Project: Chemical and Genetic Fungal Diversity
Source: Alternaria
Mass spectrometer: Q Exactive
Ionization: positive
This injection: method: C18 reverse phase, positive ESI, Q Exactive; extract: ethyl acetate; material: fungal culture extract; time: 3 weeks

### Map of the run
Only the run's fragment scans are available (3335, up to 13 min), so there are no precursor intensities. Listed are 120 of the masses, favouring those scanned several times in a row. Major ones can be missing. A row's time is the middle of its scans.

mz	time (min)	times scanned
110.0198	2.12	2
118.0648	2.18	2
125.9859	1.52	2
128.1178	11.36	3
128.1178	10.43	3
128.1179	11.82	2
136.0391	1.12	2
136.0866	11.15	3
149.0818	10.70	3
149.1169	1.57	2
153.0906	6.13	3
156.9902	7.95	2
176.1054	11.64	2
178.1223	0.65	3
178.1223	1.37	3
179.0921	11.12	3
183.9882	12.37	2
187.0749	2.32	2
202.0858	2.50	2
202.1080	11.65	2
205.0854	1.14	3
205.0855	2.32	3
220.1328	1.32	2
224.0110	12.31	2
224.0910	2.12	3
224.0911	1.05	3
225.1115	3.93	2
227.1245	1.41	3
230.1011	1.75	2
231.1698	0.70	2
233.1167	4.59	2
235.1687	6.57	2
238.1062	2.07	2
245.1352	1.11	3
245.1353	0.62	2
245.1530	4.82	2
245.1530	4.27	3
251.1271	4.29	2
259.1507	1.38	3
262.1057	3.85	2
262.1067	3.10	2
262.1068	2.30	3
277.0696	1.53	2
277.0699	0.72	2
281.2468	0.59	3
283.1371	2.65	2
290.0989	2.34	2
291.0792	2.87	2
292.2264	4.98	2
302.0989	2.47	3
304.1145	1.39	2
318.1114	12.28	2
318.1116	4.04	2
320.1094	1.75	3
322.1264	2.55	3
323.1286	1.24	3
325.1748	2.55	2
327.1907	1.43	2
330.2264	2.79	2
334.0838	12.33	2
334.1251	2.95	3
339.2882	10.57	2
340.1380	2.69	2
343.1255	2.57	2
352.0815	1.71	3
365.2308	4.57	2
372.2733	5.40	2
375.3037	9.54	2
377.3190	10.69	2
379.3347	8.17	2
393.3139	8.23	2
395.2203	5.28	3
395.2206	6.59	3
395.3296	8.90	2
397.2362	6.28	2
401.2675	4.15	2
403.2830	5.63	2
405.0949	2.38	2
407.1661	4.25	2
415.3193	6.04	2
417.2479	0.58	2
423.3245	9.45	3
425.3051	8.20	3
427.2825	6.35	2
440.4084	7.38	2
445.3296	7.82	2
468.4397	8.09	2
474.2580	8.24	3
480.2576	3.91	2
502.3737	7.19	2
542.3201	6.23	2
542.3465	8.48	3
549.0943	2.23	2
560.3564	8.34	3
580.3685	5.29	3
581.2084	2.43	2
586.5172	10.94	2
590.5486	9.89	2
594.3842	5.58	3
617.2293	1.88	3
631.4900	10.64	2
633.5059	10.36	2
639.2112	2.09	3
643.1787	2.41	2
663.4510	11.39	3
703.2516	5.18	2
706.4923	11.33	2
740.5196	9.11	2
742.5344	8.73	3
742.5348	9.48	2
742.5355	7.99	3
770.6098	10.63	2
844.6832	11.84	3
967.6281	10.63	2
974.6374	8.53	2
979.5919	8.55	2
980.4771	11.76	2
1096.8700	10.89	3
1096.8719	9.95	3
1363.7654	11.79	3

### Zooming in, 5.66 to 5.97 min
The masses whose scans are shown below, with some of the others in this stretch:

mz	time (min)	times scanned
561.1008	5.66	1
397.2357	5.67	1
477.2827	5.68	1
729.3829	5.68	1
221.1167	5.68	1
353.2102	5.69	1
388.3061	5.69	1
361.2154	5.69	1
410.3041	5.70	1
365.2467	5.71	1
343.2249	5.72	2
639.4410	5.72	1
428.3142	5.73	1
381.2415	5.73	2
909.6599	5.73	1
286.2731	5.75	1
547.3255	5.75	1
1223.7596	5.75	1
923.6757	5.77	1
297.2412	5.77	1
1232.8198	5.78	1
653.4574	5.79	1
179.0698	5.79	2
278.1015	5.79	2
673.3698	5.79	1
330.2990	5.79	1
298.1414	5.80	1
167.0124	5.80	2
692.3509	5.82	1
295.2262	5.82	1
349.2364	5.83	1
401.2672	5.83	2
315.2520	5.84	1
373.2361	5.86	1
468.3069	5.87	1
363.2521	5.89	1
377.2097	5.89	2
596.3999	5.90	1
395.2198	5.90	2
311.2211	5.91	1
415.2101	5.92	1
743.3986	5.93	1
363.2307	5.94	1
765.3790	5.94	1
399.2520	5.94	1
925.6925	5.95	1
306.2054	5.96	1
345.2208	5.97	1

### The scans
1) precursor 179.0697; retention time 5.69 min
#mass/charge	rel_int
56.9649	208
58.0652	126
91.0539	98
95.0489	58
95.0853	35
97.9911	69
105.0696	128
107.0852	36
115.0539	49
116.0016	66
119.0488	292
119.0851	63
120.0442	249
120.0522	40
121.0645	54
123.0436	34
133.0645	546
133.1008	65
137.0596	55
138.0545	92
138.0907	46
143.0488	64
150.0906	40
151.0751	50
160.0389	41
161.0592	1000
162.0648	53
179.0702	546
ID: C10H11O3+; most likely C10H10O3 as [M+H]+. No structure assigned.
Assigned peaks:
179.0702: C10H11O3+ (precursor)
161.0592: C10H9O2+
151.0751: C9H11O2+
143.0488: C10H7O+
137.0596: C8H9O2+
133.0645: C9H9O+
121.0645: C8H9O+
119.0488: C8H7O+
115.0539: C9H7+
105.0696: C8H9+
95.0489: C6H7O+
91.0539: C7H7+

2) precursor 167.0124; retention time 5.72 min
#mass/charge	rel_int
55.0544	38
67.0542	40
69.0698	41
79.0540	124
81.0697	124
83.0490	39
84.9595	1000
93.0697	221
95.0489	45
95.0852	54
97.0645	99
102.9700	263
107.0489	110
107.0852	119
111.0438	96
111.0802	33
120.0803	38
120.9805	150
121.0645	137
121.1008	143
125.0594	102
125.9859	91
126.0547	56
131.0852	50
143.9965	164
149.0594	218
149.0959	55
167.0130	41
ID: Reads as calcium adduct ion (CaC5H7N2O2+). A better scan would help confirm this.

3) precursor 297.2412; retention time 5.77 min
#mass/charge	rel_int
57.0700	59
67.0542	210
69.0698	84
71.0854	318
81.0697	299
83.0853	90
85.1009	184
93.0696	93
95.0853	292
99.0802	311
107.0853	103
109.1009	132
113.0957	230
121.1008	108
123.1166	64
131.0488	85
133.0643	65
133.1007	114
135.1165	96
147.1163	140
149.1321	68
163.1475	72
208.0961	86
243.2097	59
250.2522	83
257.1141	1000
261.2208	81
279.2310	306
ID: Composition C18H33O3+; not identified further.
Assigned peaks:
279.2310: C18H31O2+
261.2208: C18H29O+
243.2097: C18H27+
163.1475: C12H19+
149.1321: C11H17+
147.1163: C11H15+
135.1165: C10H15+
133.1007: C10H13+
133.0643: C9H9O+
123.1166: C9H15+
121.1008: C9H13+
113.0957: C7H13O+
109.1009: C8H13+
107.0853: C8H11+
99.0802: C6H11O+
95.0853: C7H11+
93.0696: C7H9+
85.1009: C6H13+
83.0853: C6H11+
81.0697: C6H9+
71.0854: C5H11+
69.0698: C5H9+
67.0542: C5H7+
57.0700: C4H9+

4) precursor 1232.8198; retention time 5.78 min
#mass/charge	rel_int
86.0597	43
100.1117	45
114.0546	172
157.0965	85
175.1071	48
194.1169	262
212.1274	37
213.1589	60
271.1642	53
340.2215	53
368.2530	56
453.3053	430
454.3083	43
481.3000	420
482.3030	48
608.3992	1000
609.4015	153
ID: C62H110N11O14+; most likely C31H53N5O7 as [2M+NH4]+. No structure assigned. This ion alone may not settle the call.
Assigned peaks:
368.2530: C19H34N3O4+
340.2215: C17H30N3O4+
271.1642: C13H23N2O4+
213.1589: C11H21N2O2+
194.1169: C11H16NO2+
175.1071: C7H15N2O3+
157.0965: C7H13N2O2+
114.0546: C5H8NO2+
100.1117: C6H14N+
86.0597: C4H8NO+

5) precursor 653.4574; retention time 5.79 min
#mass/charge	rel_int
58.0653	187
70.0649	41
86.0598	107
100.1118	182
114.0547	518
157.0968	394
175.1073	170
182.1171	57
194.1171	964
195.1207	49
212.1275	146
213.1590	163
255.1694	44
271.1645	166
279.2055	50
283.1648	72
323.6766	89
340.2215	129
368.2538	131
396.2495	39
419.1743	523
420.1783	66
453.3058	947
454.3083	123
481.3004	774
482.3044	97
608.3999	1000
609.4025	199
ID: Ion formula probably C33H61N6O7+.
Assigned peaks:
608.3999: C31H54N5O7+
481.3004: C24H41N4O6+
453.3058: C23H41N4O5+
368.2538: C19H34N3O4+
340.2215: C17H30N3O4+
283.1648: C14H23N2O4+
279.2055: C16H27N2O2+
271.1645: C13H23N2O4+
255.1694: C13H23N2O3+
213.1590: C11H21N2O2+
212.1275: C11H18NO3+
194.1171: C11H16NO2+
182.1171: C10H16NO2+
175.1073: C7H15N2O3+
157.0968: C7H13N2O2+
114.0547: C5H8NO2+
100.1118: C6H14N+
86.0598: C4H8NO+
70.0649: C4H8N+
58.0653: C3H8N+

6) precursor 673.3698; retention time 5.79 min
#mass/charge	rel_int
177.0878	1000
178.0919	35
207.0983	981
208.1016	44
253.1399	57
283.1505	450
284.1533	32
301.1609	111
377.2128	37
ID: Ranked ion formulas (unconfirmed): C39H54NaO8+, score 0.31.

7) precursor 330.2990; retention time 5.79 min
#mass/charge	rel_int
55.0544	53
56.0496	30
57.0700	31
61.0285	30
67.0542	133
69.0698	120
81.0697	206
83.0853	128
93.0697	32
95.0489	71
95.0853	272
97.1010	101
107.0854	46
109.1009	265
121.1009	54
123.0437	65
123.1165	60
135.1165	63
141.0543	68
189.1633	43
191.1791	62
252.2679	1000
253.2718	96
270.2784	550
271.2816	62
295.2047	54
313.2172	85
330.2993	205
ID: C19H40NO3+; most likely C19H39NO3 as [M+H]+. No structure assigned.
Assigned peaks:
330.2993: C19H40NO3+ (precursor)
270.2784: C17H36NO+
252.2679: C17H34N+
135.1165: C10H15+
123.1165: C9H15+
121.1009: C9H13+
109.1009: C8H13+
107.0854: C8H11+
97.1010: C7H13+
95.0853: C7H11+
95.0489: C6H7O+
83.0853: C6H11+
81.0697: C6H9+
69.0698: C5H9+
67.0542: C5H7+
55.0544: C4H7+

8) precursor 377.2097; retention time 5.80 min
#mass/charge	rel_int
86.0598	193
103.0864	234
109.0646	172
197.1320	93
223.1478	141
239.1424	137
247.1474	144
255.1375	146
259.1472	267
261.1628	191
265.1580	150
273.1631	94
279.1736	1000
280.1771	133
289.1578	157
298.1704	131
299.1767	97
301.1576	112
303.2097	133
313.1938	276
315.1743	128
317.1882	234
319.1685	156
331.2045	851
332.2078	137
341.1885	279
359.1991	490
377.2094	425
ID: C25H29O3+; most likely C25H28O3 as [M+H]+. No structure assigned.
Assigned peaks:
377.2094: C25H29O3+ (precursor)
359.1991: C25H27O2+
341.1885: C25H25O+
331.2045: C24H27O+
319.1685: C22H23O2+
317.1882: C23H25O+
315.1743: C23H23O+
313.1938: C24H25+
303.2097: C23H27+
301.1576: C22H21O+
298.1704: C23H22+•
289.1578: C21H21O+
279.1736: C20H23O+
273.1631: C21H21+
265.1580: C19H21O+
261.1628: C20H21+
259.1472: C20H19+
255.1375: C17H19O2+
247.1474: C19H19+
239.1424: C17H19O+
223.1478: C17H19+
197.1320: C15H17+
109.0646: C7H9O+

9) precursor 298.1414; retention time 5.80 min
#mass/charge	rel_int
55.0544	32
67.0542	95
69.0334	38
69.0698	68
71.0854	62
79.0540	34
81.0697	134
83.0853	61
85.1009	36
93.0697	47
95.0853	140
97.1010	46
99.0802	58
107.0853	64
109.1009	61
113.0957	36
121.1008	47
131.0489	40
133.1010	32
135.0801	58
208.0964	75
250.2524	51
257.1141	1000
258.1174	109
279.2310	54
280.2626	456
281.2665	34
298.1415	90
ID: Low-mass fragments fit 135.0801 C9H11O+, 109.1009 C8H13+, 107.0853 C8H11+, 99.0802 C6H11O+, 95.0853 C7H11+, 83.0853 C6H11+, 81.0697 C6H9+, 71.0854 C5H11+, 69.0698 C5H9+, 67.0542 C5H7+.

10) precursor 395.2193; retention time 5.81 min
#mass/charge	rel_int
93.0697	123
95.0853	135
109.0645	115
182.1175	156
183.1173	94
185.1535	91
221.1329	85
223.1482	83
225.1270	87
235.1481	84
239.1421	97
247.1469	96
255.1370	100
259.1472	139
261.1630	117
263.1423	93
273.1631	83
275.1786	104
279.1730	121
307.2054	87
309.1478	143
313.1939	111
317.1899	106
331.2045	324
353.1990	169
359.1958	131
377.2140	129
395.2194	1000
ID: C25H31O4+; most likely C25H30O4 as [M+H]+. No structure assigned.
Ranked candidates for C25H30O4 [M+H]+:
Curvulaide A, CC(=O)Cc1c(C)cc2c(c1C=C(C)C=C(C)C=CC(=O)O)C(C)C(=O)C(C)C2: 12%
other: 88%
Assigned peaks:
395.2194: C25H31O4+ (precursor)
331.2045: C24H27O+
317.1899: C23H25O+
313.1939: C24H25+
309.1478: C20H21O3+
307.2054: C22H27O+
279.1730: C20H23O+
275.1786: C21H23+
273.1631: C21H21+
263.1423: C19H19O+
261.1630: C20H21+
259.1472: C20H19+
255.1370: C17H19O2+
247.1469: C19H19+
239.1421: C17H19O+
235.1481: C18H19+
225.1270: C16H17O+
223.1482: C17H19+
221.1329: C17H17+
185.1535: C11H21O2+
183.1173: C14H15+
109.0645: C7H9O+
95.0853: C7H11+
93.0697: C7H9+

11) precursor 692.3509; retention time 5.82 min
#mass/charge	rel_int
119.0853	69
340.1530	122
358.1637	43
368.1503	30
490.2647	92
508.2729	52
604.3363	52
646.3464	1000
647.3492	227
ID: Precursor loses CH2O2 to 646.3464. Low-mass fragments fit 119.0853 C9H11+.

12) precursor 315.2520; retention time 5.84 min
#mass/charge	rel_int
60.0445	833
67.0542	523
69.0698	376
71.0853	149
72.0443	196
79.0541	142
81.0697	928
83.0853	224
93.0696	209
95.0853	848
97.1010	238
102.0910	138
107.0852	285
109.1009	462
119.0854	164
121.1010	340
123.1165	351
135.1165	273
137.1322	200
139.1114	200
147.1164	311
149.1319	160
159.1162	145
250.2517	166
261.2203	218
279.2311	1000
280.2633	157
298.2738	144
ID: Tentatively the lipid FA 18:1;O2 (C18H34O4, [M+H]+).
Assigned peaks:
279.2311: C18H31O2+
261.2203: C18H29O+
159.1162: C12H15+
149.1319: C11H17+
147.1164: C11H15+
139.1114: C9H15O+
137.1322: C10H17+
135.1165: C10H15+
123.1165: C9H15+
121.1010: C9H13+
119.0854: C9H11+
109.1009: C8H13+
107.0852: C8H11+
97.1010: C7H13+
95.0853: C7H11+
93.0696: C7H9+
83.0853: C6H11+
81.0697: C6H9+
79.0541: C6H7+
71.0853: C5H11+
69.0698: C5H9+
67.0542: C5H7+

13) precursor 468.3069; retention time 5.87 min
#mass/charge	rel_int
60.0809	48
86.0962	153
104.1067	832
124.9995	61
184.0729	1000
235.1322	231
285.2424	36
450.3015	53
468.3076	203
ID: lysophosphatidylcholine; LPC 14:0; C22H46NO7P; [M+H]+.
Assigned peaks:
468.3076: C22H47NO7P+ (precursor)
235.1322: C14H19O3+
184.0729: C5H15NO4P+
124.9995: C2H6O4P+
104.1067: C5H14NO+
86.0962: C5H12N+
60.0809: C3H10N+

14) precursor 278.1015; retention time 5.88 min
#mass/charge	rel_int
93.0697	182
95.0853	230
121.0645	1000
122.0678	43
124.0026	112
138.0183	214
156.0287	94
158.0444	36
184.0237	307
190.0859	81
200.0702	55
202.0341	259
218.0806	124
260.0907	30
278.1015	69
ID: [M+H]+ of C14H15NO5, probably MCA17-1, CC=CC=CC=CC(O)=C1C(=O)NC(CC(=O)O)C1=O.
Ranked candidates for C14H15NO5 [M+H]+:
MCA17-1, CC=CC=CC=CC(O)=C1C(=O)NC(CC(=O)O)C1=O: 74%
other: 26%
Assigned peaks:
278.1015: C14H16NO5+ (precursor)
218.0806: C12H12NO3+ from *C1NC(=O)C(=C(O)C=CC=CC=CC)C1=O
200.0702: C12H10NO2+
190.0859: C11H12NO2+
184.0237: C7H6NO5+ from *C(O)=C1C(=O)NC(CC(=O)O)C1=O
156.0287: C6H6NO4+
138.0183: C6H4NO3+
121.0645: C8H9O+
95.0853: C7H11+ from *C=CC=CC=CC
93.0697: C7H9+ from *C=CC=CC=CC

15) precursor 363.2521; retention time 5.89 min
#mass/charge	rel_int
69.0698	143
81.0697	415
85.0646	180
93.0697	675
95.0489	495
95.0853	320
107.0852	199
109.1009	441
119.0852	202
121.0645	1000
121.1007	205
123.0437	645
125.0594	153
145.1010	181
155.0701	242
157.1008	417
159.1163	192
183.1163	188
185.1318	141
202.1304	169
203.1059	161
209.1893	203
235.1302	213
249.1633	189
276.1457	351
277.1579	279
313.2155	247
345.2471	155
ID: C22H35O4+; most likely C22H34O4 as [M+H]+. No structure assigned.
Assigned peaks:
313.2155: C21H29O2+
249.1633: C19H21+
209.1893: C14H25O+
203.1059: C13H15O2+
185.1318: C14H17+
183.1163: C14H15+
159.1163: C12H15+
157.1008: C12H13+
155.0701: C8H11O3+
145.1010: C11H13+
125.0594: C7H9O2+
123.0437: C7H7O2+
121.1007: C9H13+
121.0645: C8H9O+
119.0852: C9H11+
109.1009: C8H13+
107.0852: C8H11+
95.0853: C7H11+
95.0489: C6H7O+
93.0697: C7H9+
85.0646: C5H9O+
81.0697: C6H9+
69.0698: C5H9+

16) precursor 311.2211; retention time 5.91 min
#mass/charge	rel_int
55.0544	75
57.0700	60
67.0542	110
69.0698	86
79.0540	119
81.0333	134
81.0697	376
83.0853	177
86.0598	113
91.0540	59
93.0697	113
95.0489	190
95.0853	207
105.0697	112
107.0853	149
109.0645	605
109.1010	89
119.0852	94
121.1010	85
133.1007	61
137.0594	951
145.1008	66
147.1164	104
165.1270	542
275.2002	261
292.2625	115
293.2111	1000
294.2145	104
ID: C18H31O4+; most likely C18H30O4 as [M+H]+. No structure assigned.
Assigned peaks:
293.2111: C18H29O3+
275.2002: C18H27O2+
165.1270: C11H17O+
147.1164: C11H15+
145.1008: C11H13+
137.0594: C8H9O2+
133.1007: C10H13+
121.1010: C9H13+
119.0852: C9H11+
109.1010: C8H13+
109.0645: C7H9O+
107.0853: C8H11+
105.0697: C8H9+
95.0853: C7H11+
95.0489: C6H7O+
93.0697: C7H9+
91.0540: C7H7+
83.0853: C6H11+
81.0697: C6H9+
81.0333: C5H5O+
79.0540: C6H7+
69.0698: C5H9+
67.0542: C5H7+
57.0700: C4H9+
55.0544: C4H7+

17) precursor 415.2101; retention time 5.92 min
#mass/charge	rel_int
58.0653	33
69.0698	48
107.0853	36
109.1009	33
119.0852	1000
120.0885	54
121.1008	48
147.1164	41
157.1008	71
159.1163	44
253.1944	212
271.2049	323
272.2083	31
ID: Ion formula probably C24H31O6+.
Assigned peaks:
271.2049: C19H27O+
253.1944: C19H25+
159.1163: C12H15+
157.1008: C12H13+
147.1164: C11H15+
121.1008: C9H13+
119.0852: C9H11+
69.0698: C5H9+

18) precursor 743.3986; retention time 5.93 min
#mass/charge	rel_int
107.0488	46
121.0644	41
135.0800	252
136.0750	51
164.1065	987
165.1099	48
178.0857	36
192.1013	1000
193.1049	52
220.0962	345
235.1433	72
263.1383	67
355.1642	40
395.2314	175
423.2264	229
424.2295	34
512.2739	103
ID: Ion formula probably C42H55N4O8+.
Assigned peaks:
512.2739: C28H38N3O6+
423.2264: C25H31N2O4+
395.2314: C24H31N2O3+
355.1642: C20H23N2O4+
263.1383: C14H19N2O3+
235.1433: C13H19N2O2+
220.0962: C12H14NO3+
192.1013: C11H14NO2+
164.1065: C10H14NO+
136.0750: C8H10NO+
135.0800: C9H11O+
121.0644: C8H9O+
107.0488: C7H7O+

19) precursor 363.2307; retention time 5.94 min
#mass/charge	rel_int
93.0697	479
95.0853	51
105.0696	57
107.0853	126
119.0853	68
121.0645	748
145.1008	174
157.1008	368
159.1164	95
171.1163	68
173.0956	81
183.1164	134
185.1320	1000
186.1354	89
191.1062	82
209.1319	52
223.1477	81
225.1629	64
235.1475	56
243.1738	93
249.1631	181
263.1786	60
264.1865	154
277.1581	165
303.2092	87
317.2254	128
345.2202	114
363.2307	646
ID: Composition C25H31O2+; not identified further.
Assigned peaks:
363.2307: C25H31O2+ (precursor)
345.2202: C25H29O+
317.2254: C24H29+
303.2092: C23H27+
277.1581: C20H21O+
264.1865: C20H24+•
263.1786: C20H23+
249.1631: C19H21+
243.1738: C17H23O+
235.1475: C18H19+
225.1629: C17H21+
223.1477: C17H19+
209.1319: C16H17+
191.1062: C12H15O2+
185.1320: C14H17+
183.1164: C14H15+
173.0956: C12H13O+
171.1163: C13H15+
159.1164: C12H15+
157.1008: C12H13+
145.1008: C11H13+
121.0645: C8H9O+
119.0853: C9H11+
107.0853: C8H11+
105.0696: C8H9+
95.0853: C7H11+
93.0697: C7H9+

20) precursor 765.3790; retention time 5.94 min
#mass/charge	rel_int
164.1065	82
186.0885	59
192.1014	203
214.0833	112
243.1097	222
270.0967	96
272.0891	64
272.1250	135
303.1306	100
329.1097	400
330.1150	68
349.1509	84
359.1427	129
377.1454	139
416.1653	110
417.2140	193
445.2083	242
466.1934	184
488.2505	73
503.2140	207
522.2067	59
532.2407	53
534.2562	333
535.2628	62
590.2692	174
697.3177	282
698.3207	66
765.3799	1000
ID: Ion formula probably C42H54N4NaO8+. This ion alone may not settle the call.
Assigned peaks:
765.3799: C42H54N4NaO8+ (precursor)
697.3177: C37H46N4NaO8+
535.2628: C39H35O2+
534.2562: C28H37N3NaO6+
532.2407: C28H35N3NaO6+
488.2505: C27H35N3NaO4+
466.1934: C23H29N3NaO6+
417.2140: C24H30N2NaO3+
416.1653: C18H25N4NaO6+•
329.1097: C15H18N2NaO5+
303.1306: C14H20N2NaO4+
272.1250: C14H19NNaO3+
272.0891: C13H15NNaO4+
270.0967: C12H16NO6+
243.1097: C12H16N2NaO2+
214.0833: C11H13NNaO2+
192.1014: C11H14NO2+
186.0885: C10H13NNaO+
164.1065: C10H14NO+

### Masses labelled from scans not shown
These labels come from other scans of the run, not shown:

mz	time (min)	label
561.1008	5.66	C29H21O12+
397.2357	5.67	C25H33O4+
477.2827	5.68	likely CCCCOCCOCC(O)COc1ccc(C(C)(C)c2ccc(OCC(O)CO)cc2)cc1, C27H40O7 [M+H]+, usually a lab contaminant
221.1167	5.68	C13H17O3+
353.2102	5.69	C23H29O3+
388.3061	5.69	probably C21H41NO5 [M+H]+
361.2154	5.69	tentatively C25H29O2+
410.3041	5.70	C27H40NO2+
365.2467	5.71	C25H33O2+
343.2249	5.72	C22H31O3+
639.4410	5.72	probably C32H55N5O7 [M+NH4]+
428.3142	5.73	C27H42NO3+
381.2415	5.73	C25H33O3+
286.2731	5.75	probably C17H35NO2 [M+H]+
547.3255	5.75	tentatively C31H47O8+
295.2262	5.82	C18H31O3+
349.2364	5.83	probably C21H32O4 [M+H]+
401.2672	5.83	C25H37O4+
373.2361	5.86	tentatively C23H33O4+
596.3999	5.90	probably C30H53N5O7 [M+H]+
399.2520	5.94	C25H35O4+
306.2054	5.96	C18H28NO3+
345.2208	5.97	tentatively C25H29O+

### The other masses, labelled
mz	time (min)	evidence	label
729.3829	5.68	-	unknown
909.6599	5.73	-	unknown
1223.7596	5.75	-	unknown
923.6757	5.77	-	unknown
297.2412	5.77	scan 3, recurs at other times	C18H33O3+ (perhaps background, or a peak's tail)
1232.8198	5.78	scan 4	probably C31H53N5O7 [2M+NH4]+
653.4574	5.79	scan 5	tentatively C33H61N6O7+
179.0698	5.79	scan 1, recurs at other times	probably C10H10O3 [M+H]+ (perhaps background, or a peak's tail)
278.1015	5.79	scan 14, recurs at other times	likely MCA17-1, C14H15NO5 [M+H]+ (perhaps background, or a peak's tail)
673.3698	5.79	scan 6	unknown
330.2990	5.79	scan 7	probably C19H39NO3 [M+H]+
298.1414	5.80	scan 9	unknown
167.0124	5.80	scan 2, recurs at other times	probably a calcium adduct ion (perhaps background, or a peak's tail)
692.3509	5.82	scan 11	unknown
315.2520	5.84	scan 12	tentatively FA 18:1;O2, C18H34O4 [M+H]+
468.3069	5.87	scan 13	LPC 14:0, C22H46NO7P [M+H]+
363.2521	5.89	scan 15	probably C22H34O4 [M+H]+
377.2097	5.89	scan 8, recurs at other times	probably C25H28O3 [M+H]+ (perhaps background, or a peak's tail)
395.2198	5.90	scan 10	probably C25H30O4 [M+H]+
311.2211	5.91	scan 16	probably C18H30O4 [M+H]+
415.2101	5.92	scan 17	tentatively C24H31O6+
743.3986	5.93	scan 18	tentatively C42H55N4O8+
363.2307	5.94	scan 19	C25H31O2+
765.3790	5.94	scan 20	tentatively C42H54N4NaO8+
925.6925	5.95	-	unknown